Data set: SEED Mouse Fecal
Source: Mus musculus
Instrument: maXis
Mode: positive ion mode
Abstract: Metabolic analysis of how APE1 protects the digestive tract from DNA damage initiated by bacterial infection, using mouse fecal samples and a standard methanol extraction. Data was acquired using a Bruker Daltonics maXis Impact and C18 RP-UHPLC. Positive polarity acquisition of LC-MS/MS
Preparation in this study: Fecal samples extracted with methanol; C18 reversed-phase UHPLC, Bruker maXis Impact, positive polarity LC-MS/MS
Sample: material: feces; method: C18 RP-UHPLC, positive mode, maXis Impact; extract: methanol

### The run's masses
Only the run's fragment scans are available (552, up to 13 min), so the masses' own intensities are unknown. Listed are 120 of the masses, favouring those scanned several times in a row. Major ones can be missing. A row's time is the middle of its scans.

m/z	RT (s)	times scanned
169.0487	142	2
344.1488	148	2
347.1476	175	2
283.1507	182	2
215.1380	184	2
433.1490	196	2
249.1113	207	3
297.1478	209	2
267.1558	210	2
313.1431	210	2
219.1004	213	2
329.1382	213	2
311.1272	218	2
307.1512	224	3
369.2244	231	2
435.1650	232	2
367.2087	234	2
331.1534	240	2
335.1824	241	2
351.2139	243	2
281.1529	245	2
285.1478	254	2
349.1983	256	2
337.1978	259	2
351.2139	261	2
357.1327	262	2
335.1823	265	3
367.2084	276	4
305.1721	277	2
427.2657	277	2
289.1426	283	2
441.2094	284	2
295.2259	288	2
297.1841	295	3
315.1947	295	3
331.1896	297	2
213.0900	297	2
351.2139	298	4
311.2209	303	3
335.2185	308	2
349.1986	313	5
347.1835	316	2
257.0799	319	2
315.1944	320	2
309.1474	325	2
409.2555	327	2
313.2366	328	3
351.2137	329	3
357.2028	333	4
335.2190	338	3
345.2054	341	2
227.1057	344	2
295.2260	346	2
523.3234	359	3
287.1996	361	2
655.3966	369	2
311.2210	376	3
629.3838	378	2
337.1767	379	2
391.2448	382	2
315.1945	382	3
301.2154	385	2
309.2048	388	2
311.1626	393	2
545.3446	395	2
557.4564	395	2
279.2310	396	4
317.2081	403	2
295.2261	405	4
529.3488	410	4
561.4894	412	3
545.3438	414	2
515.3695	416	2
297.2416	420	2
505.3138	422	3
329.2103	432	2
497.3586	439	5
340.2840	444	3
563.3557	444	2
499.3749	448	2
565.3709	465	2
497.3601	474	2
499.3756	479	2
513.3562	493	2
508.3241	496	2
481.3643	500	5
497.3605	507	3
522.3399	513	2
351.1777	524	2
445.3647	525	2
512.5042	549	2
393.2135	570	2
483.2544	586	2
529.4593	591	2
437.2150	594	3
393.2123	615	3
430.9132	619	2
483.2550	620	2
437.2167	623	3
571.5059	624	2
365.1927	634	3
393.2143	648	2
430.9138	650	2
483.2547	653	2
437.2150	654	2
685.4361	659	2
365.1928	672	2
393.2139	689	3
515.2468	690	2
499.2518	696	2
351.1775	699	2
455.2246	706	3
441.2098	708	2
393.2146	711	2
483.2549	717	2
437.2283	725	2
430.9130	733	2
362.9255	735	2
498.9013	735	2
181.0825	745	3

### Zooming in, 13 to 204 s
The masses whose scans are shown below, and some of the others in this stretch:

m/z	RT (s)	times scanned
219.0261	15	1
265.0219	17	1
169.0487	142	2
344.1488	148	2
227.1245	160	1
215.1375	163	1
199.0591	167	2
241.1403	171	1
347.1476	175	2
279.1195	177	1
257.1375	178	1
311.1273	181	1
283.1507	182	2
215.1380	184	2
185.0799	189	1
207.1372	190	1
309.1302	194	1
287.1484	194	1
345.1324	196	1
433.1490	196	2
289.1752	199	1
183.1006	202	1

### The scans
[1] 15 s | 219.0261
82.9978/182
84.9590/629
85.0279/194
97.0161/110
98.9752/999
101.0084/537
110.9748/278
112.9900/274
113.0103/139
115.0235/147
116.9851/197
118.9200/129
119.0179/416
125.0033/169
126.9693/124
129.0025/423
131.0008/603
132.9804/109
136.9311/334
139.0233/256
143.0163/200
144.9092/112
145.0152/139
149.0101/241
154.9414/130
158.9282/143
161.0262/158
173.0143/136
Small ions: 85.0279 C4H5O2+. No confident formula. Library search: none.

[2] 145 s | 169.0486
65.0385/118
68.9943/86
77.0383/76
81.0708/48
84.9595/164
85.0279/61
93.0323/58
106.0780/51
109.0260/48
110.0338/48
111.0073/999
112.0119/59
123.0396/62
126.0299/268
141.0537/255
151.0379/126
[M+H]+ of C8H8O4; best candidate, uncertain: 2,6-Dimethoxyquinone, COC1=CC(=O)C=C(OC)C1=O. Estimated probability 0.58.
Structure candidates for C8H8O4 [M+H]+, most likely first: 2,6-Dimethoxyquinone, COC1=CC(=O)C=C(OC)C1=O 0.58; 2,5-Dimethoxy-1,4-benzoquinone, COC1=CC(=O)C(OC)=CC1=O 0.14; 4,5-dimethoxycyclohexa-3,5-diene-1,2-dione, COC1=CC(=O)C(=O)C=C1OC 0.05; 3,5-dimethoxycyclohexa-3,5-diene-1,2-dione, COC1=CC(=O)C(=O)C(OC)=C1 0.04; not listed 0.19
Peak formulas, by exact mass: m/z 65.0385 C5H5+; m/z 77.0383 C6H5+; m/z 85.0279 C4H5O2+; m/z 93.0323 C6H5O+; m/z 111.0073 C5H3O3+; m/z 126.0299 C6H6O3+•; m/z 141.0537 C7H9O3+; m/z 151.0379 C8H7O3+

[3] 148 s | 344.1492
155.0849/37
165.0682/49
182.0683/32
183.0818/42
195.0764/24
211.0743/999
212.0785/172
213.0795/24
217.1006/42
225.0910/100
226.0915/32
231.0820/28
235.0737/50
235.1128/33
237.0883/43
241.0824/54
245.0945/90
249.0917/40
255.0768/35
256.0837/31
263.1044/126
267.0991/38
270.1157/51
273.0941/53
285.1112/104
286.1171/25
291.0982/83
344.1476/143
Best ion formula, uncertain: C19H22NO5+. Estimated probability 0.84.
Peak formulas, by exact mass: m/z 165.0682 C13H9+; m/z 211.0743 C14H11O2+; m/z 217.1006 C17H13+; m/z 235.0737 C16H11O2+; m/z 245.0945 C18H13O+; m/z 263.1044 C18H15O2+; m/z 285.1112 C17H17O4+; m/z 344.1476 C19H22NO5+ (precursor)

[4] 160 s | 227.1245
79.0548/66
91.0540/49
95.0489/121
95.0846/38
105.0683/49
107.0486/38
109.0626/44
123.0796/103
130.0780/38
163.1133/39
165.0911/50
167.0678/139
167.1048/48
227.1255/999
Best ion formula, uncertain: C10H20NaO4+. This spectrum alone may not be enough to confirm it. Estimated probability 0.73.
Peak formulas, by exact mass: m/z 79.0548 C6H7+; m/z 91.0540 C7H7+; m/z 95.0489 C6H7O+; m/z 95.0846 C7H11+; m/z 107.0486 C7H7O+; m/z 109.0626 C5H10NaO+; m/z 123.0796 C8H11O+; m/z 167.0678 C7H12NaO3+; m/z 167.1048 C10H15O2+; m/z 227.1255 C10H20NaO4+ (precursor)

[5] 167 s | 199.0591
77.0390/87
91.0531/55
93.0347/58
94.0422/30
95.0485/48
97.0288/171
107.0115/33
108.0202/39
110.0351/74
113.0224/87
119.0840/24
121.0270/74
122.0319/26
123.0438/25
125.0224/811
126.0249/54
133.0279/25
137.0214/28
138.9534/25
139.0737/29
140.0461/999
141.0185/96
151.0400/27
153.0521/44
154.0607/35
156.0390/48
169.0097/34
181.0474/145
Likely Syringic acid, COc1cc(C(=O)O)cc(OC)c1O (C9H10O5, [M+H]+). Estimated probability 0.71. Class: Benzene and substituted derivatives.
Structure candidates for C9H10O5 [M+H]+, most likely first: Syringic acid, COc1cc(C(=O)O)cc(OC)c1O 0.71; not listed 0.29
Peak formulas, by exact mass: m/z 77.0390 C6H5+ phenyl; m/z 91.0531 C7H7+; m/z 95.0485 C6H7O+; m/z 97.0288 C5H5O2+; m/z 113.0224 C5H5O3+; m/z 121.0270 C7H5O2+; m/z 125.0224 C6H5O3+; m/z 140.0461 C7H8O3+•

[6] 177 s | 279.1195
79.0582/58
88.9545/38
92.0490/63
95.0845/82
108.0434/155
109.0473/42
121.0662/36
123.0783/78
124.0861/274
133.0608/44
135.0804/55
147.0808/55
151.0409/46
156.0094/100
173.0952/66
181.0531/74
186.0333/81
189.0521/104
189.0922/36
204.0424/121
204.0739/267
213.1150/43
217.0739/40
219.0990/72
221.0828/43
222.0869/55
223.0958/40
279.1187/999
Composition C13H20NaO5+; not identified further. Another ion of the same compound would help confirm this.

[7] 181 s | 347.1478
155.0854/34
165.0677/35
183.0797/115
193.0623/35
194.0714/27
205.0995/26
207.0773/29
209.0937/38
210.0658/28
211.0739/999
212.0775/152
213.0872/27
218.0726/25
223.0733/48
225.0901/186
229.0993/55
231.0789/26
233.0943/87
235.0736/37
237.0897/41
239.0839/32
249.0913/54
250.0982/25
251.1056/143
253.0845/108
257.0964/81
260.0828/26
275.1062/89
[M+H]+ of C19H22O6; a weak lead is Oc1ccc2cc1-c1cc(ccc1O)CC(O)C(O)CC(O)C(O)C2 or something close to it. Estimated probability 0.50.
Structure candidates for C19H22O6 [M+H]+, most likely first: Oc1ccc2cc1-c1cc(ccc1O)CC(O)C(O)CC(O)C(O)C2 0.35; Oc1ccc2cc1-c1cc(ccc1O)CC(O)C(O)C(O)CC(O)C2 0.11; not listed 0.54
Peak formulas, by exact mass: m/z 183.0797 C13H11O+; m/z 211.0739 C14H11O2+; m/z 225.0901 C15H13O2+; m/z 229.0993 C18H13+; m/z 233.0943 C17H13O+; m/z 237.0897 C16H13O2+; m/z 251.1056 C17H15O2+; m/z 253.0845 C16H13O3+

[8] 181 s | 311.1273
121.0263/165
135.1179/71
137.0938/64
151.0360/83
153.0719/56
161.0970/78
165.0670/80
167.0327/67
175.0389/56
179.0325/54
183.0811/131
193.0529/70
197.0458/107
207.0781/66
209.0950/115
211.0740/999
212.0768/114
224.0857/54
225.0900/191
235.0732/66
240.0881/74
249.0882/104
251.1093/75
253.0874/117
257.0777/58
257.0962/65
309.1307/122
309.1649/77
Best ion formula, uncertain: C19H19O4+. Estimated probability 0.52.
Peak formulas, by exact mass: m/z 167.0327 C8H7O4+; m/z 175.0389 C10H7O3+; m/z 179.0325 C9H7O4+; m/z 209.0950 C15H13O+; m/z 211.0740 C14H11O2+; m/z 225.0900 C15H13O2+; m/z 235.0732 C16H11O2+

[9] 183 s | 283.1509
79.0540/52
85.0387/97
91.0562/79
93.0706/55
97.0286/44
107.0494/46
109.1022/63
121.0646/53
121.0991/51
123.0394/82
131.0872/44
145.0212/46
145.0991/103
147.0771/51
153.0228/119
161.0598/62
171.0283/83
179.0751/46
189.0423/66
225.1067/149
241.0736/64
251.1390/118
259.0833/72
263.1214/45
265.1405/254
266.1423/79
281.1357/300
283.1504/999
Neutral losses: H2O to 265.1405. Small ions: 79.0540 C6H7+. No confident formula. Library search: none.

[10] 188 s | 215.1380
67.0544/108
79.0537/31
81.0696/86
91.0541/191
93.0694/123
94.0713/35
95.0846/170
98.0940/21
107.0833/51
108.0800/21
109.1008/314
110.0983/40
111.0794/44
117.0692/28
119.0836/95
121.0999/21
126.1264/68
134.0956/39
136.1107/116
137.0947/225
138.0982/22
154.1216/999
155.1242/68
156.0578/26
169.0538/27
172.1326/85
Best ion formula, uncertain: C10H19N2O3+. Estimated probability 0.63.
Structure candidates for C10H18N2O3 [M+H]+, most likely first: 2-[1-[(carbamoylamino)methyl]cyclohexyl]acetic acid, NC(=O)NCC1(CC(=O)O)CCCCC1 0.23; not listed 0.77
Peak formulas, by exact mass: m/z 67.0544 C5H7+; m/z 81.0696 C6H9+; m/z 91.0541 C7H7+; m/z 93.0694 C7H9+; m/z 95.0846 C7H11+; m/z 109.1008 C8H13+; m/z 111.0794 C7H11O+; m/z 126.1264 C8H16N+; m/z 136.1107 C9H14N+; m/z 137.0947 C9H13O+; m/z 154.1216 C9H16NO+; m/z 172.1326 C9H18NO2+

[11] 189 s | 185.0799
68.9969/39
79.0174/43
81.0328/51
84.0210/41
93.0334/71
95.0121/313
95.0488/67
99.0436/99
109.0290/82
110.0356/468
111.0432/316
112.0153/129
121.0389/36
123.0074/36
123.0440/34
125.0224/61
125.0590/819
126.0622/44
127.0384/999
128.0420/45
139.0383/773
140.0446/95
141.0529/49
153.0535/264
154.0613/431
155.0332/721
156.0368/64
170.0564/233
Likely formula C9H12O4 ([M+H]+, ion C9H13O4+). Estimated probability 0.98. Class: Phenols.
Structure candidates for C9H12O4 [M+H]+, most likely first: 3,4,5-Trimethoxyphenol, COc1cc(O)cc(OC)c1OC 0.37; 2,4,5-trimethoxyphenol, COc1cc(OC)c(OC)cc1O 0.06; 2,3,5-trimethoxyphenol, COc1cc(O)c(OC)c(OC)c1 0.06; not listed 0.51
Peak formulas, by exact mass: m/z 79.0174 C5H3O+; m/z 81.0328 C5H5O+; m/z 93.0334 C6H5O+; m/z 95.0121 C5H3O2+; m/z 95.0488 C6H7O+; m/z 99.0436 C5H7O2+; m/z 110.0356 C6H6O2+•; m/z 111.0432 C6H7O2+; m/z 112.0153 C5H4O3+•; m/z 125.0224 C6H5O3+; m/z 125.0590 C7H9O2+; m/z 127.0384 C6H7O3+; m/z 139.0383 C7H7O3+; m/z 141.0529 C7H9O3+; m/z 153.0535 C8H9O3+; m/z 154.0613 C8H10O3+•; m/z 155.0332 C7H7O4+; m/z 170.0564 C8H10O4+•

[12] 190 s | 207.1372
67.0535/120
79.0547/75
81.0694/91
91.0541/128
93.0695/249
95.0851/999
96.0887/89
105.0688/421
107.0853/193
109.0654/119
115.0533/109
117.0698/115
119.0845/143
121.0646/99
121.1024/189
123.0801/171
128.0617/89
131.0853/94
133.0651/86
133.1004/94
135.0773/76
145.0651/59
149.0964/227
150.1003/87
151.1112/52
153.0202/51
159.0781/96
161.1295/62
Likely formula C13H18O2 ([M+H]+, ion C13H19O2+). Estimated probability 0.80.
Structure candidates for C13H18O2 [M+H]+, most likely first: 4-Oxo-b-ionone, CC(=O)C=CC1=C(C)C(=O)CCC1(C)C 0.06; 3,5,5-trimethyl-4-[(E)-3-oxobut-1-enyl]cyclohex-3-en-1-one, CC(=O)C=CC1=C(C)CC(=O)CC1(C)C 0.04; not listed 0.90
Peak formulas, by exact mass: m/z 67.0535 C5H7+; m/z 79.0547 C6H7+; m/z 81.0694 C6H9+; m/z 91.0541 C7H7+; m/z 93.0695 C7H9+; m/z 95.0851 C7H11+; m/z 105.0688 C8H9+; m/z 107.0853 C8H11+; m/z 117.0698 C9H9+; m/z 119.0845 C9H11+; m/z 121.0646 C8H9O+; m/z 123.0801 C8H11O+; m/z 131.0853 C10H11+; m/z 151.1112 C10H15O+

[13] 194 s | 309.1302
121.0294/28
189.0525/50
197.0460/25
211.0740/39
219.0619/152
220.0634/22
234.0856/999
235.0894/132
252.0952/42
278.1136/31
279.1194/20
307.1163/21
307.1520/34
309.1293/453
Likely formula C14H22O6 ([M+Na]+, ion C14H22NaO6+). Estimated probability 0.94.
Structure candidates for C14H22O6 [M+Na]+, most likely first: COc1cc(CCCO)cc(OC)c1OC(CO)CO 0.48; not listed 0.52
Peak formulas, by exact mass: m/z 219.0619 C10H12NaO4+; m/z 234.0856 C11H15NaO4+•; m/z 309.1293 C14H22NaO6+ (precursor)

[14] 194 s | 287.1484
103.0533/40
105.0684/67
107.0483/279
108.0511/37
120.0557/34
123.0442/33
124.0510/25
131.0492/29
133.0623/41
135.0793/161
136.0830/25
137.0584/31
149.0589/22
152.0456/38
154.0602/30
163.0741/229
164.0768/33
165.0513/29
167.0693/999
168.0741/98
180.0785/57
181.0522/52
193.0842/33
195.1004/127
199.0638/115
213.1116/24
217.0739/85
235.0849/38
Comes out with scan 13, and the two masses fit one molecule, C14H22O6, as [M+Na]+ there and [M+H]+ here. The ion is then C14H23O6+.
Peak formulas, by exact mass: m/z 103.0533 C8H7+; m/z 105.0684 C8H9+; m/z 107.0483 C7H7O+; m/z 135.0793 C9H11O+; m/z 167.0693 C9H11O3+; m/z 195.1004 C11H15O3+

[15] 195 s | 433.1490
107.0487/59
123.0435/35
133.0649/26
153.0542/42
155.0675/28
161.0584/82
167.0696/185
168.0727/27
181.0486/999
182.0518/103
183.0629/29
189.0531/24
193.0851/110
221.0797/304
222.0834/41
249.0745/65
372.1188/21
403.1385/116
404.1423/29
Likely formula C22H24O9 ([M+H]+, ion C22H25O9+). Estimated probability 0.85.
Structure candidates for C22H24O9 [M+H]+, most likely first: C=C(C(=O)c1cc(OC)c(O)c(OC)c1)C(CO)C(=O)c1cc(OC)c(O)c(OC)c1 0.18; COc1cc(C2OC(=O)C3C(c4cc(OC)c(O)c(OC)c4)OCC23)cc(OC)c1O (in silico) 0.09; not listed 0.73
Peak formulas, by exact mass: m/z 107.0487 C7H7O+; m/z 153.0542 C8H9O3+; m/z 161.0584 C10H9O2+; m/z 167.0696 C9H11O3+; m/z 181.0486 C9H9O4+; m/z 193.0851 C11H13O3+; m/z 221.0797 C12H13O4+; m/z 249.0745 C13H13O5+

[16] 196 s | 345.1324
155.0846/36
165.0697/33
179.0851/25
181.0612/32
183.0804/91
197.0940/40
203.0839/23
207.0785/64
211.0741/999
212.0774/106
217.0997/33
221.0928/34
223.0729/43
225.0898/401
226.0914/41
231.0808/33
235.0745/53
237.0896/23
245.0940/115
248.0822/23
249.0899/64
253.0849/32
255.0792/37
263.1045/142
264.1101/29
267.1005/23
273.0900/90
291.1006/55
Likely formula C19H20O6 ([M+H]+, ion C19H21O6+). Estimated probability 0.95.
Structure candidates for C19H20O6 [M+H]+, most likely first: carpinontriol B, O=C1CCc2ccc(O)c(c2)-c2cc(ccc2O)CC(O)C(O)C1O 0.13; Carpinontriol A, O=C1CC(O)C(O)Cc2ccc(O)c(c2)-c2cc(ccc2O)CC1O 0.11; O=C1CC(O)Cc2ccc(O)c(c2)-c2cc(ccc2O)CC(O)C1O 0.04; not listed 0.72
Peak formulas, by exact mass: m/z 183.0804 C13H11O+; m/z 207.0785 C15H11O+; m/z 211.0741 C14H11O2+; m/z 225.0898 C15H13O2+; m/z 235.0745 C16H11O2+; m/z 245.0940 C18H13O+; m/z 249.0899 C17H13O2+; m/z 263.1045 C18H15O2+; m/z 273.0900 C19H13O2+; m/z 291.1006 C19H15O3+

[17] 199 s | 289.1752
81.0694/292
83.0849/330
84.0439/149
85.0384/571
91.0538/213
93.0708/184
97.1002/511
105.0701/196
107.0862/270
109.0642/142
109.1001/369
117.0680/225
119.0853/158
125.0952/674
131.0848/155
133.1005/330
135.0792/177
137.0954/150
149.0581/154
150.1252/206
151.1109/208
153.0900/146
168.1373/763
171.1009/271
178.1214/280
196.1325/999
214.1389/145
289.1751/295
Small ions: 171.1009 C9H15O3+, 168.1373 C10H18NO+, 151.1109 C10H15O+, 137.0954 C9H13O+, 125.0952 C8H13O+, 119.0853 C9H11+, 109.1001 C8H13+, 109.0642 C7H9O+, 97.1002 C7H13+, 91.0538 C7H7+, 84.0439 C4H6NO+, 83.0849 C6H11+, 81.0694 C6H9+. Often a marker: 91.0538 (benzyl or tropylium); isomers are possible. Tentative formulas, best first: C13H25N2O5+ 0.31. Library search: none.

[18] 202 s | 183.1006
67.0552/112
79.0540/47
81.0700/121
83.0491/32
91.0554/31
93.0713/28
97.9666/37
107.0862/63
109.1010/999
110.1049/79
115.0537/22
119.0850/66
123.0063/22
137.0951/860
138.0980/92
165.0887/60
Likely formula C10H14O3 ([M+H]+, ion C10H15O3+). Estimated probability 0.86.
Peak formulas, by exact mass: m/z 79.0540 C6H7+; m/z 81.0700 C6H9+; m/z 109.1010 C8H13+; m/z 119.0850 C9H11+; m/z 137.0951 C9H13O+

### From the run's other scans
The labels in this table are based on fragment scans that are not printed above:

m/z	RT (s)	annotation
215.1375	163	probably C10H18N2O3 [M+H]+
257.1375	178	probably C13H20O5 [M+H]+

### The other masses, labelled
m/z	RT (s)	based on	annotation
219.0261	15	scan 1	no label
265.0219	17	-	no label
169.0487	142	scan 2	tentatively 2,6-Dimethoxyquinone, C8H8O4 [M+H]+
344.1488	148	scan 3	tentatively C19H22NO5+
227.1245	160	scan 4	tentatively C10H20NaO4+
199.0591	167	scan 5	likely Syringic acid, C9H10O5 [M+H]+
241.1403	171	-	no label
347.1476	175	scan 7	tentatively Oc1ccc2cc1-c1cc(ccc1O)CC(O)C(O)CC(O)C(O)C2 or an isomer, C19H22O6 [M+H]+
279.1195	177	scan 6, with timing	probably [M+Na]+ of the molecule that gives 257.1375 (C13H20O5)
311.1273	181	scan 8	tentatively C19H19O4+
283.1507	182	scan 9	no label
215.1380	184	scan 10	tentatively C10H19N2O3+
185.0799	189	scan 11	probably C9H12O4 [M+H]+
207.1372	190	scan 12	probably C13H18O2 [M+H]+
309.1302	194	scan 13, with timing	probably [M+Na]+ of the molecule that gives 287.1484 (C14H22O6)
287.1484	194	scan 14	probably C14H22O6 [M+H]+
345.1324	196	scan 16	probably C19H20O6 [M+H]+
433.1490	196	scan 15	probably C22H24O9 [M+H]+
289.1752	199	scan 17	no label
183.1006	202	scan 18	probably C10H14O3 [M+H]+

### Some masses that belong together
- At 178 s, 2 masses probably come from one molecule, C13H20O5: 257.1375 [M+H]+ and 279.1195 [M+Na]+.
- At 194 s, 2 masses probably come from one molecule, C14H22O6: 287.1484 [M+H]+ and 309.1302 [M+Na]+.